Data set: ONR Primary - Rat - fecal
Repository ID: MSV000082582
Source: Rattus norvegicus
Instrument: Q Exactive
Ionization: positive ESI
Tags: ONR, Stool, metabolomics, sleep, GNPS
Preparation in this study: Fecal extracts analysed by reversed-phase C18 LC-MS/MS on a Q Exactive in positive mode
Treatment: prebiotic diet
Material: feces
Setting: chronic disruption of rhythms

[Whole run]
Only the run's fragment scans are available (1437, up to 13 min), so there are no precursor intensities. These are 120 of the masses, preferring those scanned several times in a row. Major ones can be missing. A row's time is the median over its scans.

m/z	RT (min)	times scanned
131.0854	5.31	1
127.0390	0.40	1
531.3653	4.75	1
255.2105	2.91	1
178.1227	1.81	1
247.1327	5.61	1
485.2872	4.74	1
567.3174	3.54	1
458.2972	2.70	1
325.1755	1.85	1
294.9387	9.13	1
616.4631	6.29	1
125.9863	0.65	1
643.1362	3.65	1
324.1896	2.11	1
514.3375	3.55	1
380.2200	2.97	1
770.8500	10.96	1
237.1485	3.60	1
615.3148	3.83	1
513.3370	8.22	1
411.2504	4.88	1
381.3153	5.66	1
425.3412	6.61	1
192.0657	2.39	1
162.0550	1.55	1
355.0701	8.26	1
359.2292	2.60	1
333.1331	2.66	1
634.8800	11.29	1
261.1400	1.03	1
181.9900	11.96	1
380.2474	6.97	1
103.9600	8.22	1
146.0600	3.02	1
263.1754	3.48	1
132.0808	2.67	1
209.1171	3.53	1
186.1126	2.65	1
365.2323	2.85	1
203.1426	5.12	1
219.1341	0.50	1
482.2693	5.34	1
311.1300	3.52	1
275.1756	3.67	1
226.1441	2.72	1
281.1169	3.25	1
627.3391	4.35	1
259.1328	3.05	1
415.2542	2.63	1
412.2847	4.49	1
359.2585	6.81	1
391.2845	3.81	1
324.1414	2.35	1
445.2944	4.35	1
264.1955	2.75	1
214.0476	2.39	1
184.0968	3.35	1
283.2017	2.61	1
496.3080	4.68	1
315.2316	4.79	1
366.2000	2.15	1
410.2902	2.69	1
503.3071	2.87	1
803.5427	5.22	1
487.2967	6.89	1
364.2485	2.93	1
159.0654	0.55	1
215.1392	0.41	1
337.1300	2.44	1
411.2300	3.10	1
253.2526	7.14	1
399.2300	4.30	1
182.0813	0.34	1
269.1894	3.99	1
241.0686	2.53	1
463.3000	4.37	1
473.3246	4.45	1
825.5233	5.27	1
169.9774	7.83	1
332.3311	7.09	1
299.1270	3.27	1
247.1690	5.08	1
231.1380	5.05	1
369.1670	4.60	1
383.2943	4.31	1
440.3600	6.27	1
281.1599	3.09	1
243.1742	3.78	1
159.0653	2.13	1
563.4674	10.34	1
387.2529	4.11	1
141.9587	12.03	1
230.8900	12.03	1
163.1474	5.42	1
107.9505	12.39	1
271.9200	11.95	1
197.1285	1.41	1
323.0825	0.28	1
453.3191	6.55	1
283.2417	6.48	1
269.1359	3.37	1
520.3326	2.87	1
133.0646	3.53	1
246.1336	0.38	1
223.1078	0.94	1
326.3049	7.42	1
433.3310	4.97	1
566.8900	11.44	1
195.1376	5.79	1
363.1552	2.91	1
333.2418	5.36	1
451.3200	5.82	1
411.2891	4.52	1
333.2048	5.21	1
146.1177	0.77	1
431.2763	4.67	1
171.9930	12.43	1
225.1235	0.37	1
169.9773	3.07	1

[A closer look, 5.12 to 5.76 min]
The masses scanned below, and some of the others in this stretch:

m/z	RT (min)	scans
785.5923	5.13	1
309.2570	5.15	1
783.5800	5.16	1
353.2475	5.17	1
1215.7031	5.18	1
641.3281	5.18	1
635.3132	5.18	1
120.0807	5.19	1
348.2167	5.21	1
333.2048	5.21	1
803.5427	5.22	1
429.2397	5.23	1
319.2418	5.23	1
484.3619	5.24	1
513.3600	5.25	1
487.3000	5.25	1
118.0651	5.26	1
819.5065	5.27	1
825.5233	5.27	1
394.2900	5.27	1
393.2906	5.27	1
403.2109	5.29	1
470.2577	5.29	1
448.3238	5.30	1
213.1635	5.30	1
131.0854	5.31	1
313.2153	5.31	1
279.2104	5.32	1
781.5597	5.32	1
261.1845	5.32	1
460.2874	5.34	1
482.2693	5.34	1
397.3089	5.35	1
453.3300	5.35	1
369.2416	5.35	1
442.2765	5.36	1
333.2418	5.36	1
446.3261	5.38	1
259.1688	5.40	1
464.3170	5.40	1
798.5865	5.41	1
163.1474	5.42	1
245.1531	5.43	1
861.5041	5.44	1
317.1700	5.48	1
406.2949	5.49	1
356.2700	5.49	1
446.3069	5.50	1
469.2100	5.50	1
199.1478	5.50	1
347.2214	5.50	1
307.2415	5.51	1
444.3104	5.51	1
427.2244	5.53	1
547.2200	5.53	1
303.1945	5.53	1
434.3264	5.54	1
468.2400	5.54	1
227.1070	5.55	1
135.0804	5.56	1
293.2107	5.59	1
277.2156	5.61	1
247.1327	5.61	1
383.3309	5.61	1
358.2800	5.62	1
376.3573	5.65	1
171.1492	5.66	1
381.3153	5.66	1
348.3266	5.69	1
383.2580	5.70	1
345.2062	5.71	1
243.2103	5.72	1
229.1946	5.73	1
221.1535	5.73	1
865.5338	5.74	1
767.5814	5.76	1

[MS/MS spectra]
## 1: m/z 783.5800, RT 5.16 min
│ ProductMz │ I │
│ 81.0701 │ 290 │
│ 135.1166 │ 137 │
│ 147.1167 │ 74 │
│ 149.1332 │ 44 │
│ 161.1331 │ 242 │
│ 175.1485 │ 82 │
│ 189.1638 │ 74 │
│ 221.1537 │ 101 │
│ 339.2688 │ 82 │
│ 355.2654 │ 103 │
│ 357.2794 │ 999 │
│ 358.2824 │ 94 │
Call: Tentative composition C48H79O8+.
Peaks: 357.2794 = C24H37O2+ | 355.2654 = C24H35O2+ | 339.2688 = C24H35O+ | 221.1537 = C14H21O2+ | 189.1638 = C14H21+ | 175.1485 = C13H19+ | 161.1331 = C12H17+ | 149.1332 = C11H17+ | 147.1167 = C11H15+ | 135.1166 = C10H15+ | 81.0701 = C6H9+
Structure candidates for C48H78O8 [M+H]+, most likely first: CC(CCC(=O)O)C1CCC2C3C(O)CC4CC(OC(=O)CCC(C)C5CCC6C7C(O)CC8CC(O)CCC8(C)C7CC(O)C56C)CCC4(C)C3CCC12C 0.08 | CC(CCC(=O)OC1CCC2(C)C(C1)CC(O)C1C2CC(O)C2(C)C(C(C)CCC(=O)O)CCC12)C1CCC2C3CCC4CC(O)CCC4(C)C3CC(O)C12C 0.03 | something else 0.89

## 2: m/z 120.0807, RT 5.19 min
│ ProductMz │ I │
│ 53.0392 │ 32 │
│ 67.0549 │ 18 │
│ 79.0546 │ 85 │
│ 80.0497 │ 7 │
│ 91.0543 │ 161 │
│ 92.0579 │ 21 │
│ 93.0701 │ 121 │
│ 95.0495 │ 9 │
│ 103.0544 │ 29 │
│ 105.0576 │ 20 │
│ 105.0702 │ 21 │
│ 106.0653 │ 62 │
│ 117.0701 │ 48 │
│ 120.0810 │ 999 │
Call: Composition C8H10N+; not identified further.
Peaks: 120.0810 = C8H10N+ (precursor) | 106.0653 = C7H8N+ loss of CH2 | 105.0576 = C7H7N+• | 103.0544 = C8H7+ loss of NH3 | 93.0701 = C7H9+ loss of HCN | 91.0543 = C7H7+ loss of CH3N | 80.0497 = C5H6N+ loss of C3H4 | 79.0546 = C6H7+ loss of C2H3N | 67.0549 = C5H7+ loss of C3H3N | 53.0392 = C4H5+ loss of C4H5N

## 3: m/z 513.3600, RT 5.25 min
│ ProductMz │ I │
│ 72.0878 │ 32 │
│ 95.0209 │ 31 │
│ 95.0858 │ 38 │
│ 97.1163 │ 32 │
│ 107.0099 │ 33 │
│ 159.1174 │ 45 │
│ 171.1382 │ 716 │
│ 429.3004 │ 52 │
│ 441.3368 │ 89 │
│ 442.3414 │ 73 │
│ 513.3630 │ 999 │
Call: Fragments with one fitting formula: 159.1174 C12H15+, 95.0858 C7H11+. No confident formula. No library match.

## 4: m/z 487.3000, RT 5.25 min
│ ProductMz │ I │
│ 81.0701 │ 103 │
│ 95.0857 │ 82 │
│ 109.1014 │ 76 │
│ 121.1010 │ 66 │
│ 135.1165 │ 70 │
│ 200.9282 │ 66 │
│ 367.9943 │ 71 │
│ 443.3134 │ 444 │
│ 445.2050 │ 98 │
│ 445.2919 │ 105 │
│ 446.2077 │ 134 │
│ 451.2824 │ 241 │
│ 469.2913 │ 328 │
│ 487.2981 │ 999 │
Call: Precursor loses H2O to 469.2913, C2H2O to 445.2919. Formula candidates: C24H43N2O8+ 0.58. The first would be C24H42N2O8 as [M+H]+. If C24H43N2O8+: fragment formulas: 469.2913 C24H41N2O7+, 451.2824 C24H39N2O6+, 445.2919 C22H41N2O7+, 443.3134 C23H43N2O6+, 135.1165 C10H15+, 121.1010 C9H13+, 109.1014 C8H13+, 95.0857 C7H11+, 81.0701 C6H9+. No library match.

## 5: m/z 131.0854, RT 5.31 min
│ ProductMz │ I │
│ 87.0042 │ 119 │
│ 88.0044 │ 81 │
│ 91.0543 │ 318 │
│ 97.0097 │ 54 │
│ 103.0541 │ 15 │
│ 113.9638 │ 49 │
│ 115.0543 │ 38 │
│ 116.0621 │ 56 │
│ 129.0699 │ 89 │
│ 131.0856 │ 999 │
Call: Composition C10H11+; not identified further.
Peaks: 131.0856 = C10H11+ (precursor) | 116.0621 = C9H8+• | 115.0543 = C9H7+ loss of CH4 | 103.0541 = C8H7+ loss of C2H4 | 91.0543 = C7H7+ loss of C3H4

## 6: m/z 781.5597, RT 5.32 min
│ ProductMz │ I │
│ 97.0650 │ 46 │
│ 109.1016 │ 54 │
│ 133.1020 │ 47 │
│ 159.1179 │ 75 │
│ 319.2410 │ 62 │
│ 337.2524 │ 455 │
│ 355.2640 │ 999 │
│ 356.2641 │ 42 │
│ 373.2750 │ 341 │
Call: Composition C48H77O8+; not identified further. Likely class: Steroids and steroid derivatives.
Peaks: 373.2750 = C24H37O3+ | 355.2640 = C24H35O2+ | 337.2524 = C24H33O+ | 319.2410 = C24H31+ | 159.1179 = C12H15+ | 133.1020 = C10H13+ | 109.1016 = C8H13+ | 97.0650 = C6H9O+

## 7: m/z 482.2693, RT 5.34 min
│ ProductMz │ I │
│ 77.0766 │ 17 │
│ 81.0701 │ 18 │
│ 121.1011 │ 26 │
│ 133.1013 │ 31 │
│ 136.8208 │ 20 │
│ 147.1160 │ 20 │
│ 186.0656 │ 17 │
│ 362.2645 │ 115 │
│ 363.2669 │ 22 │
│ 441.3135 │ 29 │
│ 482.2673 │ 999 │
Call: Fragments with one fitting formula: 133.1013 C10H13+, 121.1011 C9H13+, 81.0701 C6H9+. No confident formula. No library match.

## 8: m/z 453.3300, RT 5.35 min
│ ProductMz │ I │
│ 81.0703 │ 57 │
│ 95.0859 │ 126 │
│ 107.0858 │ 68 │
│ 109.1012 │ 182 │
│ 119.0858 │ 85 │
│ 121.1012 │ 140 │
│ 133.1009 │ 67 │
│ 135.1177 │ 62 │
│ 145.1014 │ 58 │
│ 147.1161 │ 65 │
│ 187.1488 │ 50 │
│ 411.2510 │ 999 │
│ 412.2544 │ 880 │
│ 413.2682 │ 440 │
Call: Fragments with one fitting formula: 147.1161 C11H15+, 145.1014 C11H13+, 135.1177 C10H15+, 133.1009 C10H13+, 121.1012 C9H13+, 119.0858 C9H11+, 109.1012 C8H13+, 107.0858 C8H11+, 95.0859 C7H11+, 81.0703 C6H9+. No confident formula. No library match.

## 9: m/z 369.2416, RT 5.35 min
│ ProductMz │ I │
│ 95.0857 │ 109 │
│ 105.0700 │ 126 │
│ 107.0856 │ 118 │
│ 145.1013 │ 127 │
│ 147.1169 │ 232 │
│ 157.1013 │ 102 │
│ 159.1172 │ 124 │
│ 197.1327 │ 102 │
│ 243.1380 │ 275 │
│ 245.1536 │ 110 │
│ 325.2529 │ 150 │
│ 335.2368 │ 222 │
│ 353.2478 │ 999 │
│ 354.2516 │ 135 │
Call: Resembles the [M+H-H2O]+ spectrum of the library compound (CC(C=CC(=O)O)C1CCC2C3C(=O)CC4CC(O)CCC4(C)C3CCC12C, m/z 371.2581); the precursor differs by -H2. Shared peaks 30, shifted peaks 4. Ion formula C24H33O3+. Treat the relationship as a lead only.
Peaks: 245.1536 = C16H21O2+ | 243.1380 = C16H19O2+ | 197.1327 = C15H17+ | 159.1172 = C12H15+ | 157.1013 = C12H13+ | 147.1169 = C11H15+ | 145.1013 = C11H13+ | 107.0856 = C8H11+ | 105.0700 = C8H9+

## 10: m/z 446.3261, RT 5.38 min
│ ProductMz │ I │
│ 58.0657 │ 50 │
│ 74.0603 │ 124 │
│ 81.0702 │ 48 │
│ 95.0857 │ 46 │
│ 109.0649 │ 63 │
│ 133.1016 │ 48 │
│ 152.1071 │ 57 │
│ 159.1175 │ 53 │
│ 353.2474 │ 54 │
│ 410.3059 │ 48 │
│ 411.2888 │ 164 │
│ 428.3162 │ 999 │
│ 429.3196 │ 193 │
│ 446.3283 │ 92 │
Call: Composition C27H44NO4+; not identified further.
Peaks: 446.3283 = C27H44NO4+ (precursor) | 428.3162 = C27H42NO3+ loss of H2O | 411.2888 = C27H39O3+ loss of H2O + NH3 | 410.3059 = C27H40NO2+ loss of 2 H2O | 353.2474 = C24H33O2+ | 159.1175 = C12H15+ | 152.1071 = C9H14NO+ | 133.1016 = C10H13+ | 109.0649 = C7H9O+ | 95.0857 = C7H11+ | 81.0702 = C6H9+ | 74.0603 = C3H8NO+ | 58.0657 = C3H8N+

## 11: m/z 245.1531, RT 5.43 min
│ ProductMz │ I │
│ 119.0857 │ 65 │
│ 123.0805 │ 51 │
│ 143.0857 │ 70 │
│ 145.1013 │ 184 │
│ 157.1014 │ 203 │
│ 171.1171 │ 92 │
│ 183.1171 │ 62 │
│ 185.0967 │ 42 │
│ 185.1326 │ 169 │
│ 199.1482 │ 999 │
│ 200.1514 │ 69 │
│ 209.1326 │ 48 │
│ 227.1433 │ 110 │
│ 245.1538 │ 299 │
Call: Composition C16H21O2+; not identified further.
Peaks: 245.1538 = C16H21O2+ (precursor) | 227.1433 = C16H19O+ loss of H2O | 209.1326 = C16H17+ loss of 2 H2O | 199.1482 = C15H19+ loss of CH2O2 | 185.1326 = C14H17+ loss of C2H4O2 | 185.0967 = C13H13O+ loss of C3H8O | 183.1171 = C14H15+ loss of C2H6O2 | 171.1171 = C13H15+ loss of C3H6O2 | 157.1014 = C12H13+ loss of C4H8O2 | 145.1013 = C11H13+ | 143.0857 = C11H11+ | 123.0805 = C8H11O+ | 119.0857 = C9H11+

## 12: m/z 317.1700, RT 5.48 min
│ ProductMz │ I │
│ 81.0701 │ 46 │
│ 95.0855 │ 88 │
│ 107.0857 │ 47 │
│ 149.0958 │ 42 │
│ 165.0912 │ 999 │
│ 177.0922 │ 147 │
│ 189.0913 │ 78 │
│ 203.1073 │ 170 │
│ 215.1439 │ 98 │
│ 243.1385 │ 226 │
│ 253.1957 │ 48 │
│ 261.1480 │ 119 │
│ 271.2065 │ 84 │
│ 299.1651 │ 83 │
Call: Fragments with one fitting formula: 95.0855 C7H11+. Formula candidates: C14H25N2O6+ 0.15. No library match.

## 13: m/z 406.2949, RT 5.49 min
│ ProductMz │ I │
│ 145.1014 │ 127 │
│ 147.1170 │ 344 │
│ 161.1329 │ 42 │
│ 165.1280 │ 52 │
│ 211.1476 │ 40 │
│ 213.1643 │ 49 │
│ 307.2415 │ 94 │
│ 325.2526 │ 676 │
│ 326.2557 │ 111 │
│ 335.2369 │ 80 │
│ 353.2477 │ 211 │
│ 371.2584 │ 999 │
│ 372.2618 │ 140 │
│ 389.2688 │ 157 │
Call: Composition C24H40NO4+; not identified further. Likely class: Steroids and steroid derivatives.
Peaks: 389.2688 = C24H37O4+ loss of NH3 | 371.2584 = C24H35O3+ loss of H2O + NH3 | 353.2477 = C24H33O2+ loss of 2 H2O + NH3 | 335.2369 = C24H31O+ | 325.2526 = C23H33O+ | 307.2415 = C23H31+ | 213.1643 = C16H21+ | 211.1476 = C16H19+ | 165.1280 = C11H17O+ | 161.1329 = C12H17+ | 147.1170 = C11H15+ | 145.1014 = C11H13+

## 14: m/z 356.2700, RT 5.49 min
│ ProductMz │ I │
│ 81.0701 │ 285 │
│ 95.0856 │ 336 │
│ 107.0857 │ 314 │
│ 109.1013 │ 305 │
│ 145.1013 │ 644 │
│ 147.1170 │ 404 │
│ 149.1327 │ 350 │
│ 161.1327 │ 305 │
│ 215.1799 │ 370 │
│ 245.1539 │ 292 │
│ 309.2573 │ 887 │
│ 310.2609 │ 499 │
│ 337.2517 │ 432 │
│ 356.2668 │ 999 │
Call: Fragments with one fitting formula: 161.1327 C12H17+, 149.1327 C11H17+, 147.1170 C11H15+, 145.1013 C11H13+, 109.1013 C8H13+, 107.0857 C8H11+, 95.0856 C7H11+, 81.0701 C6H9+. No confident formula. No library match.

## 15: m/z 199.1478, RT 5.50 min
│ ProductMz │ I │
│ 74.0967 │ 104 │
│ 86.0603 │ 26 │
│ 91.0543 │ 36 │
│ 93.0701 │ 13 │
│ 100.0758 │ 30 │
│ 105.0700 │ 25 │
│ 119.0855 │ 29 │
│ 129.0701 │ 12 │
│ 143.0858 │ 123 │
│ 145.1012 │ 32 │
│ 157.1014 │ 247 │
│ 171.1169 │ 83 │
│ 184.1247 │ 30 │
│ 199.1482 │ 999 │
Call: Composition C15H19+; not identified further.
Peaks: 199.1482 = C15H19+ (precursor) | 184.1247 = C14H16+• | 171.1169 = C13H15+ loss of C2H4 | 157.1014 = C12H13+ loss of C3H6 | 145.1012 = C11H13+ loss of C4H6 | 143.0858 = C11H11+ loss of C4H8 | 129.0701 = C10H9+ loss of C5H10 | 119.0855 = C9H11+ loss of C6H8 | 105.0700 = C8H9+ loss of C7H10 | 93.0701 = C7H9+ | 91.0543 = C7H7+

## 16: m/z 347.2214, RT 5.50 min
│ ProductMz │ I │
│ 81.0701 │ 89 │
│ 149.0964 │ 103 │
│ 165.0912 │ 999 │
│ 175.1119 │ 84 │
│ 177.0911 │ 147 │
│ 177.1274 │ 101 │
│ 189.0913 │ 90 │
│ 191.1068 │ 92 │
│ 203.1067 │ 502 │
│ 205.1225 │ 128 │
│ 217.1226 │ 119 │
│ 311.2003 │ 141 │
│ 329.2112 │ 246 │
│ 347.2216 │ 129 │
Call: C21H31O4+; most likely C21H30O4 as [M+H]+. No structure assigned.
Peaks: 347.2216 = C21H31O4+ (precursor) | 329.2112 = C21H29O3+ loss of H2O | 311.2003 = C21H27O2+ loss of 2 H2O | 217.1226 = C14H17O2+ | 205.1225 = C13H17O2+ | 203.1067 = C13H15O2+ | 191.1068 = C12H15O2+ | 189.0913 = C12H13O2+ | 177.1274 = C12H17O+ | 177.0911 = C11H13O2+ | 175.1119 = C12H15O+ | 165.0912 = C10H13O2+ | 149.0964 = C10H13O+ | 81.0701 = C6H9+
Structure candidates for C21H30O4 [M+H]+, most likely first: Cc1c(C)c2c(c(C)c1O)C=CC(C)(CCCC(C)CCC(=O)O)O2 (in silico) 0.13 | something else 0.87

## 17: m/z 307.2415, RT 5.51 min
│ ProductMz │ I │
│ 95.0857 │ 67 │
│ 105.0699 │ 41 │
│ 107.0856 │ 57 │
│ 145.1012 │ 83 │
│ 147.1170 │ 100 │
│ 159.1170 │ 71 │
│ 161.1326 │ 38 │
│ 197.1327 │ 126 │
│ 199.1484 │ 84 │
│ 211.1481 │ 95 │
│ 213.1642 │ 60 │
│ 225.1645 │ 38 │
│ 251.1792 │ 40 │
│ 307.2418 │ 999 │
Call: Composition C23H31+; not identified further. May be an in-source fragment.
Peaks: 307.2418 = C23H31+ (precursor) | 251.1792 = C19H23+ loss of C4H8 | 225.1645 = C17H21+ loss of C6H10 | 213.1642 = C16H21+ loss of C7H10 | 211.1481 = C16H19+ loss of C7H12 | 199.1484 = C15H19+ | 197.1327 = C15H17+ | 161.1326 = C12H17+ | 159.1170 = C12H15+ | 147.1170 = C11H15+ | 145.1012 = C11H13+ | 107.0856 = C8H11+ | 105.0699 = C8H9+ | 95.0857 = C7H11+

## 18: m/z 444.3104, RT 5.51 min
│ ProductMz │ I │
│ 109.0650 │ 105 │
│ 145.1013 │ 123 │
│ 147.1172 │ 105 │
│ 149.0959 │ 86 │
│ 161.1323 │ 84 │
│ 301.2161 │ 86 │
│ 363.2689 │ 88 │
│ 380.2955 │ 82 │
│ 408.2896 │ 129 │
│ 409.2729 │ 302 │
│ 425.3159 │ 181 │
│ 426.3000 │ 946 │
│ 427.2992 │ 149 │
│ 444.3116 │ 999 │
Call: Composition C27H42NO4+; not identified further.
Peaks: 444.3116 = C27H42NO4+ (precursor) | 426.3000 = C27H40NO3+ loss of H2O | 409.2729 = C27H37O3+ loss of H2O + NH3 | 408.2896 = C27H38NO2+ loss of 2 H2O | 380.2955 = C26H38NO+ loss of CH2O2 + H2O | 363.2689 = C26H35O+ | 301.2161 = C20H29O2+ | 161.1323 = C12H17+ | 149.0959 = C10H13O+ | 147.1172 = C11H15+ | 145.1013 = C11H13+ | 109.0650 = C7H9O+

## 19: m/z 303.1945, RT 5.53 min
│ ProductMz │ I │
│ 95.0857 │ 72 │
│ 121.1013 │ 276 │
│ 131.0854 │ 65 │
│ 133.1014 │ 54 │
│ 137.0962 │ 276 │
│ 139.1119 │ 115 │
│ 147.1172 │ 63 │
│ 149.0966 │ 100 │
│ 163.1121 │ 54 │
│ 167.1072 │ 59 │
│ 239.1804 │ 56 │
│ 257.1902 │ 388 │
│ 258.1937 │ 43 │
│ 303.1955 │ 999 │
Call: C19H27O3+; most likely C19H26O3 as [M+H]+. No structure assigned. Likely class: Prenol lipids.
Peaks: 303.1955 = C19H27O3+ (precursor) | 257.1902 = C18H25O+ loss of CH2O2 | 239.1804 = C18H23+ loss of CH2O2 + H2O | 167.1072 = C10H15O2+ | 163.1121 = C11H15O+ | 149.0966 = C10H13O+ | 147.1172 = C11H15+ | 139.1119 = C9H15O+ | 137.0962 = C9H13O+ | 133.1014 = C10H13+ | 131.0854 = C10H11+ | 121.1013 = C9H13+ | 95.0857 = C7H11+
Structure candidates for C19H26O3 [M+H]+, most likely first: CC1(C(=O)O)CCCC2(C)C3=CCC4CC3(CCC12)CC4=O 0.12 | CC12CCCC3(COC1=O)C1CCC4CC1(CCC23)CC4=O 0.10 | CC12CCCC3(OC1=O)C2CCC12CC(=O)C(CCC13C)C2 0.05 | something else 0.73

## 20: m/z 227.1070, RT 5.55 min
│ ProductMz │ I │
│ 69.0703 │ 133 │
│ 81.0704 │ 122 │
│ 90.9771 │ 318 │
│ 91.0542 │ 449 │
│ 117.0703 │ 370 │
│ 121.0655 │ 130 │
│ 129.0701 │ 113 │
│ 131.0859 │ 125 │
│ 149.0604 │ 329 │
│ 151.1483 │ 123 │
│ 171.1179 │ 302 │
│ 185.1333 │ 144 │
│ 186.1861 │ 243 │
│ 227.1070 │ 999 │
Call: Composition C15H15O2+; not identified further.
Peaks: 227.1070 = C15H15O2+ (precursor) | 171.1179 = C13H15+ loss of C2O2 | 149.0604 = C9H9O2+ loss of C6H6 | 131.0859 = C10H11+ loss of C5H4O2 | 129.0701 = C10H9+ loss of C5H6O2 | 121.0655 = C8H9O+ | 117.0703 = C9H9+ | 91.0542 = C7H7+ | 81.0704 = C6H9+ | 69.0703 = C5H9+
Structure candidates for C15H14O2 [M+H]+, most likely first: Pinosylvin methyl ether, COc1cc(O)cc(C=Cc2ccccc2)c1 0.59 | something else 0.41

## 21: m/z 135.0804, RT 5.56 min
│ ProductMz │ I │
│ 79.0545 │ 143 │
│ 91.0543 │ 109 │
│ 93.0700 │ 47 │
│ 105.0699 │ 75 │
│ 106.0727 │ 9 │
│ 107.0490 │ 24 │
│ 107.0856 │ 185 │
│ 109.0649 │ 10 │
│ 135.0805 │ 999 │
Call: Composition C9H11O+; not identified further.
Peaks: 135.0805 = C9H11O+ (precursor) | 109.0649 = C7H9O+ loss of C2H2 | 107.0856 = C8H11+ loss of CO | 107.0490 = C7H7O+ loss of C2H4 | 105.0699 = C8H9+ loss of CH2O | 93.0700 = C7H9+ loss of C2H2O | 91.0543 = C7H7+ loss of C2H4O | 79.0545 = C6H7+ loss of C3H4O

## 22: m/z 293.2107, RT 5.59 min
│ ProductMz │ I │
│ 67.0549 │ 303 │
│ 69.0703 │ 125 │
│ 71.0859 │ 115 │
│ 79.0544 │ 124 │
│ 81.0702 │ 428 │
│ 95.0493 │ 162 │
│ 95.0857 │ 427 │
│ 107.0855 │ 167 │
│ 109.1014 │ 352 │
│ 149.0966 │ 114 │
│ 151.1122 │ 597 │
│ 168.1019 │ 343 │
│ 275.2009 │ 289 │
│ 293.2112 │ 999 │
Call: Composition C18H29O3+; not identified further.
Peaks: 293.2112 = C18H29O3+ (precursor) | 275.2009 = C18H27O2+ loss of H2O | 151.1122 = C10H15O+ | 149.0966 = C10H13O+ | 109.1014 = C8H13+ | 107.0855 = C8H11+ | 95.0857 = C7H11+ | 95.0493 = C6H7O+ | 81.0702 = C6H9+ | 79.0544 = C6H7+ | 71.0859 = C5H11+ | 69.0703 = C5H9+ | 67.0549 = C5H7+

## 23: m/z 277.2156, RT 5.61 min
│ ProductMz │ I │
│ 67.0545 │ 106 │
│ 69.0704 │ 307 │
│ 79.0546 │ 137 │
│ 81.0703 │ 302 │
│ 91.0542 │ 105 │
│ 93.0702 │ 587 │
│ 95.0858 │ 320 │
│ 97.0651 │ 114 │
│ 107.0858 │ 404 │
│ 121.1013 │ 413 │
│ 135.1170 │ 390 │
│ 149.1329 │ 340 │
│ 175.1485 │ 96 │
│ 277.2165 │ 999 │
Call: Composition C18H29O2+; not identified further. Likely class: Fatty Acyls.
Peaks: 277.2165 = C18H29O2+ (precursor) | 175.1485 = C13H19+ | 149.1329 = C11H17+ | 135.1170 = C10H15+ | 121.1013 = C9H13+ | 107.0858 = C8H11+ | 97.0651 = C6H9O+ | 95.0858 = C7H11+ | 93.0702 = C7H9+ | 91.0542 = C7H7+ | 81.0703 = C6H9+ | 79.0546 = C6H7+ | 69.0704 = C5H9+ | 67.0545 = C5H7+

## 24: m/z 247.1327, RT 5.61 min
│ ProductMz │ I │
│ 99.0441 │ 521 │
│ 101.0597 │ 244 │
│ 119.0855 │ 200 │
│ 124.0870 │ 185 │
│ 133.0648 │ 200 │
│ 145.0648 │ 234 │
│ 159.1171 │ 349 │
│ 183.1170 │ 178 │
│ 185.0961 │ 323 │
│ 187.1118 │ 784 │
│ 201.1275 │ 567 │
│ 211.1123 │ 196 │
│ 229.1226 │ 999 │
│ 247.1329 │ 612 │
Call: Composition C15H19O3+; not identified further.
Peaks: 247.1329 = C15H19O3+ (precursor) | 229.1226 = C15H17O2+ loss of H2O | 211.1123 = C15H15O+ loss of 2 H2O | 201.1275 = C14H17O+ loss of CH2O2 | 187.1118 = C13H15O+ loss of C2H4O2 | 185.0961 = C13H13O+ loss of C2H6O2 | 183.1170 = C14H15+ loss of CH2O2 + H2O | 159.1171 = C12H15+ loss of C3H4O3 | 145.0648 = C10H9O+ | 133.0648 = C9H9O+ | 119.0855 = C9H11+ | 101.0597 = C5H9O2+ | 99.0441 = C5H7O2+

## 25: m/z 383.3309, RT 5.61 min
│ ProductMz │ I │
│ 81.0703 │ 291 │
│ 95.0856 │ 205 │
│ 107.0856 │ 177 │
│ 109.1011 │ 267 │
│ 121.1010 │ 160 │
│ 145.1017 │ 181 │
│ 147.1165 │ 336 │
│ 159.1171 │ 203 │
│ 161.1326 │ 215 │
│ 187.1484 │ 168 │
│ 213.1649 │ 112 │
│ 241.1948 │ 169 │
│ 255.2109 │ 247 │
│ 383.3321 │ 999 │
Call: Composition C27H43O+; not identified further. Likely class: Steroids and steroid derivatives.
Peaks: 383.3321 = C27H43O+ (precursor) | 255.2109 = C19H27+ | 241.1948 = C18H25+ | 213.1649 = C16H21+ | 187.1484 = C14H19+ | 161.1326 = C12H17+ | 159.1171 = C12H15+ | 147.1165 = C11H15+ | 145.1017 = C11H13+ | 121.1010 = C9H13+ | 109.1011 = C8H13+ | 107.0856 = C8H11+ | 95.0856 = C7H11+ | 81.0703 = C6H9+

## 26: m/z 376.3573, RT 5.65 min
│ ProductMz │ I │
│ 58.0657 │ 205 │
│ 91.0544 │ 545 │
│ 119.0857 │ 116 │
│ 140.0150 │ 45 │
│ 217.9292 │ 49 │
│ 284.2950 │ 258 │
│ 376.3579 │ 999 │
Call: C25H46NO+; most likely C25H46NO as [M]+. No structure assigned.
Peaks: 376.3579 = C25H46NO+ (precursor) | 284.2950 = C18H38NO+ loss of C7H8 | 119.0857 = C9H11+ | 91.0544 = C7H7+ | 58.0657 = C3H8N+
Structure candidates for C25H46NO [M]+, most likely first: C[N+](C)(CCCCCCCCCCCCCCCCO)Cc1ccccc1 (in silico) 0.18 | something else 0.82

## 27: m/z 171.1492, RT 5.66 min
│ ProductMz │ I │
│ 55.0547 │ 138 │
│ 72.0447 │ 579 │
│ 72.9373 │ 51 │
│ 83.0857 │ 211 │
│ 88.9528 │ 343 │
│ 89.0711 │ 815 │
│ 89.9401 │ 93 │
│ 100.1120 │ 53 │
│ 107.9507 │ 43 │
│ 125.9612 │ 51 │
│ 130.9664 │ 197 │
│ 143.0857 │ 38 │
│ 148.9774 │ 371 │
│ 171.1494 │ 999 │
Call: Composition C9H19N2O+; not identified further.
Peaks: 171.1494 = C9H19N2O+ (precursor) | 100.1120 = C6H14N+ loss of C3H5NO | 89.0711 = C3H9N2O+ loss of C6H10 | 83.0857 = C6H11+ loss of C3H8N2O | 72.0447 = C3H6NO+ loss of C6H13N | 55.0547 = C4H7+
Structure candidates for C9H18N2O [M+H]+, most likely first: 3-Cyclohexyl-1,1-dimethylurea, CN(C)C(=O)NC1CCCCC1 0.37 | something else 0.63

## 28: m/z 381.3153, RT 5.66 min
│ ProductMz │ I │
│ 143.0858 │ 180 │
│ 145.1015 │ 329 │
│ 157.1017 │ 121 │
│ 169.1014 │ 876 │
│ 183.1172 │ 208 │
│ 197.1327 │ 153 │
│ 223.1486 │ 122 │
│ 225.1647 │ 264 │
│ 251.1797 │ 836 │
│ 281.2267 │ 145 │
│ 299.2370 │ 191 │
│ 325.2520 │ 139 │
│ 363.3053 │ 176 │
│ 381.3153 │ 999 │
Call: Composition C27H41O+; not identified further.
Peaks: 381.3153 = C27H41O+ (precursor) | 363.3053 = C27H39+ loss of H2O | 325.2520 = C23H33O+ loss of C4H8 | 299.2370 = C21H31O+ loss of C6H10 | 281.2267 = C21H29+ | 251.1797 = C19H23+ | 225.1647 = C17H21+ | 223.1486 = C17H19+ | 197.1327 = C15H17+ | 183.1172 = C14H15+ | 169.1014 = C13H13+ | 157.1017 = C12H13+ | 145.1015 = C11H13+ | 143.0858 = C11H11+

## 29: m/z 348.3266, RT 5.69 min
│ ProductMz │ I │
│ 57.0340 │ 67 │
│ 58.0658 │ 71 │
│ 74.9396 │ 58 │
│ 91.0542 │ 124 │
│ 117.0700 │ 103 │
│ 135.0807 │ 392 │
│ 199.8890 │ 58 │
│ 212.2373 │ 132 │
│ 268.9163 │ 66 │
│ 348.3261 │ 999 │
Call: [M]+ of C23H42NO; probably CCCCCCCCCCCC[N+](C)(C)C(C)C(O)c1ccccc1 or a near isomer. Likely class: Benzene and substituted derivatives.
Peaks: 348.3261 = C23H42NO+ (precursor) | 212.2373 = C14H30N+ | 135.0807 = C9H11O+ | 117.0700 = C9H9+ | 91.0542 = C7H7+ | 58.0658 = C3H8N+ | 57.0340 = C3H5O+

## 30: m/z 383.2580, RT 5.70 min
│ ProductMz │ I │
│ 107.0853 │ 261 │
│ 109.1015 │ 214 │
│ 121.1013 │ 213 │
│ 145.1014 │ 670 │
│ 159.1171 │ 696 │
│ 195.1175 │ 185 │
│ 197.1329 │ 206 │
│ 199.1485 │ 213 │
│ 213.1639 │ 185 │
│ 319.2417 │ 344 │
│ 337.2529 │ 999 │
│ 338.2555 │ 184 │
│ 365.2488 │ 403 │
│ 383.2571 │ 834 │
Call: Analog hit: 3-alpha-7-beta-12-keto | CC(CCC(=O)O)C1CCC2C3C(O)CC4CC(O)CCC4(C)C3CC(=O)C12C | [M+H-2H2O]+ | delta +12.0000 | +C. 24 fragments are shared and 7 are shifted. That gives C25H35O3+. Treat the relationship as a lead only.
Peaks: 383.2571 = C25H35O3+ (precursor) | 365.2488 = C25H33O2+ loss of H2O | 337.2529 = C24H33O+ loss of CH2O2 | 319.2417 = C24H31+ loss of CH2O2 + H2O | 213.1639 = C16H21+ | 199.1485 = C15H19+ | 197.1329 = C15H17+ | 195.1175 = C15H15+ | 159.1171 = C12H15+ | 145.1014 = C11H13+ | 121.1013 = C9H13+ | 107.0853 = C8H11+

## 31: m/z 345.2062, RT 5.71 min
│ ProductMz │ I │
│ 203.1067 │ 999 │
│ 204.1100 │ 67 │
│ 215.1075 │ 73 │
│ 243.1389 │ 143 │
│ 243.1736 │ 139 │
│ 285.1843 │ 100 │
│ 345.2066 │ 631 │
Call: C21H29O4+; most likely C21H28O4 as [M+H]+. No structure assigned. Likely class: Prenol lipids.
Peaks: 345.2066 = C21H29O4+ (precursor) | 285.1843 = C19H25O2+ loss of C2H4O2 | 243.1736 = C17H23O+ | 243.1389 = C16H19O2+ | 215.1075 = C14H15O2+ | 203.1067 = C13H15O2+
Structure candidates for C21H28O4 [M+H]+, most likely first: COC(=O)C1(C)CCCC2(C)c3cc(O)c(C(C)C)cc3C(=O)CC12 0.13 | COC(=O)C1(C)CCCC2(C)c3cc(OC)c(C(C)=O)cc3CCC12 0.10 | COC(=O)C1(C)CCCC2(C)c3ccc(C(C)C)cc3OC(=O)CC12 0.05 | something else 0.72

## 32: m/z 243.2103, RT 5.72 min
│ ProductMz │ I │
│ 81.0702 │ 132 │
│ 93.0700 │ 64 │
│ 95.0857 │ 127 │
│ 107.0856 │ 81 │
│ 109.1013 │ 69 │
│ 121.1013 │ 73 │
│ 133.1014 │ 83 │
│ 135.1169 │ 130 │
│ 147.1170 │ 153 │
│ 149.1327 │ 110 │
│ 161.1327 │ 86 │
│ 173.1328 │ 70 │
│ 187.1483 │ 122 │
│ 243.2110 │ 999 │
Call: Composition C18H27+; not identified further.
Peaks: 243.2110 = C18H27+ (precursor) | 187.1483 = C14H19+ loss of C4H8 | 173.1328 = C13H17+ loss of C5H10 | 161.1327 = C12H17+ loss of C6H10 | 149.1327 = C11H17+ loss of C7H10 | 147.1170 = C11H15+ loss of C7H12 | 135.1169 = C10H15+ | 133.1014 = C10H13+ | 121.1013 = C9H13+ | 109.1013 = C8H13+ | 107.0856 = C8H11+ | 95.0857 = C7H11+ | 93.0700 = C7H9+ | 81.0702 = C6H9+

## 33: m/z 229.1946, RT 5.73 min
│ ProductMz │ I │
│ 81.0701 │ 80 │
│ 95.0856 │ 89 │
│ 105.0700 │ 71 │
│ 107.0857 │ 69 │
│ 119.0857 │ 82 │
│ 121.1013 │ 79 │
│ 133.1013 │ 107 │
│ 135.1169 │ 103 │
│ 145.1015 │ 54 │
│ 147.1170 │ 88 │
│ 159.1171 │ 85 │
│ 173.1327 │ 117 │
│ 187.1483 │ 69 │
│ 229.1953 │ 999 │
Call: Composition C17H25+; not identified further.
Peaks: 229.1953 = C17H25+ (precursor) | 187.1483 = C14H19+ loss of C3H6 | 173.1327 = C13H17+ loss of C4H8 | 159.1171 = C12H15+ loss of C5H10 | 147.1170 = C11H15+ loss of C6H10 | 145.1015 = C11H13+ loss of C6H12 | 135.1169 = C10H15+ loss of C7H10 | 133.1013 = C10H13+ loss of C7H12 | 121.1013 = C9H13+ | 119.0857 = C9H11+ | 107.0857 = C8H11+ | 105.0700 = C8H9+ | 95.0856 = C7H11+ | 81.0701 = C6H9+

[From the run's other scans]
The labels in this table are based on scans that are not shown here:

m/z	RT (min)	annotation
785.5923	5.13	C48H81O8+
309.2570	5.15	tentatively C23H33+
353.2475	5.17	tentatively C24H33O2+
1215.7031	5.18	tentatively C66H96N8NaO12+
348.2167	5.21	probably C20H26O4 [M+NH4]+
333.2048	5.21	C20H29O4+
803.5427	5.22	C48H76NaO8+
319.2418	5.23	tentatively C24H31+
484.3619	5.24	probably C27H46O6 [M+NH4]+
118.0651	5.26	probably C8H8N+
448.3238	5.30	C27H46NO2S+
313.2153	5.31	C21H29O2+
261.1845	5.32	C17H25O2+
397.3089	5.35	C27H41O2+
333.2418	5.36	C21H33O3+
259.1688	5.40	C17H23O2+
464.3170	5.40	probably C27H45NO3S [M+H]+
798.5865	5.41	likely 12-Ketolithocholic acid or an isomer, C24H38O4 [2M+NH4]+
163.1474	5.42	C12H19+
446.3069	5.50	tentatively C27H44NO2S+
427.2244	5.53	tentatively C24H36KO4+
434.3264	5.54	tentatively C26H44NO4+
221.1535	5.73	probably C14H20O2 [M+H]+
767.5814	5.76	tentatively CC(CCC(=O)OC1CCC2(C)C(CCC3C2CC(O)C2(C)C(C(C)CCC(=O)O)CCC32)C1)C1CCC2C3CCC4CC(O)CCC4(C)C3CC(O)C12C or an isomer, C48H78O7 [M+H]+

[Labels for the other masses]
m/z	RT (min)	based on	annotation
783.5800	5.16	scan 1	tentatively C48H79O8+
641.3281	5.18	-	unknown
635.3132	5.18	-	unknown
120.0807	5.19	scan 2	C8H10N+
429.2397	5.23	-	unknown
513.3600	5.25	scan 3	unknown
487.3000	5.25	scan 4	unknown
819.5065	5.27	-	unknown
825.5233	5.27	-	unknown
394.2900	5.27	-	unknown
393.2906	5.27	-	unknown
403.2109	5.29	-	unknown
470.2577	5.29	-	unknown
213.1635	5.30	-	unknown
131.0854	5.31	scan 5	C10H11+
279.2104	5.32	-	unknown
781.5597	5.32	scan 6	C48H77O8+
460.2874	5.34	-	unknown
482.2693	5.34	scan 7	unknown
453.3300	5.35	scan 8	unknown
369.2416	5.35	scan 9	C24H33O3+
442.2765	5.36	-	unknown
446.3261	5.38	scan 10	C27H44NO4+
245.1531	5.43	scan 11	C16H21O2+
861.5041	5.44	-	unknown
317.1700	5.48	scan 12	unknown
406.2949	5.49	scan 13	C24H40NO4+
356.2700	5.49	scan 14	unknown
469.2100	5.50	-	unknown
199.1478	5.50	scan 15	C15H19+
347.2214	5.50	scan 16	probably C21H30O4 [M+H]+
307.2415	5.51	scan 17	probably C23H31+
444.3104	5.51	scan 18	C27H42NO4+
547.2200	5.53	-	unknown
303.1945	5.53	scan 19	probably C19H26O3 [M+H]+
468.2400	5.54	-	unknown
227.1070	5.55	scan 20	C15H15O2+
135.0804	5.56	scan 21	C9H11O+
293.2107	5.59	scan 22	C18H29O3+
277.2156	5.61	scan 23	C18H29O2+
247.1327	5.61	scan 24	C15H19O3+
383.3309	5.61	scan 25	C27H43O+
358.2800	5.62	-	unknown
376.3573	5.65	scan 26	probably C25H46NO [M]+
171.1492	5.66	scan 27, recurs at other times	C9H19N2O+ (perhaps background, or a peak's tail)
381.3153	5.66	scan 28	C27H41O+
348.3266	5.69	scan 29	likely CCCCCCCCCCCC[N+](C)(C)C(C)C(O)c1ccccc1 or an isomer, C23H42NO [M]+, usually a lab contaminant
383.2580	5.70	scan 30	C25H35O3+
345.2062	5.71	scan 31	probably C21H28O4 [M+H]+
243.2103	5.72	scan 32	C18H27+
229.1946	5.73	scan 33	C17H25+
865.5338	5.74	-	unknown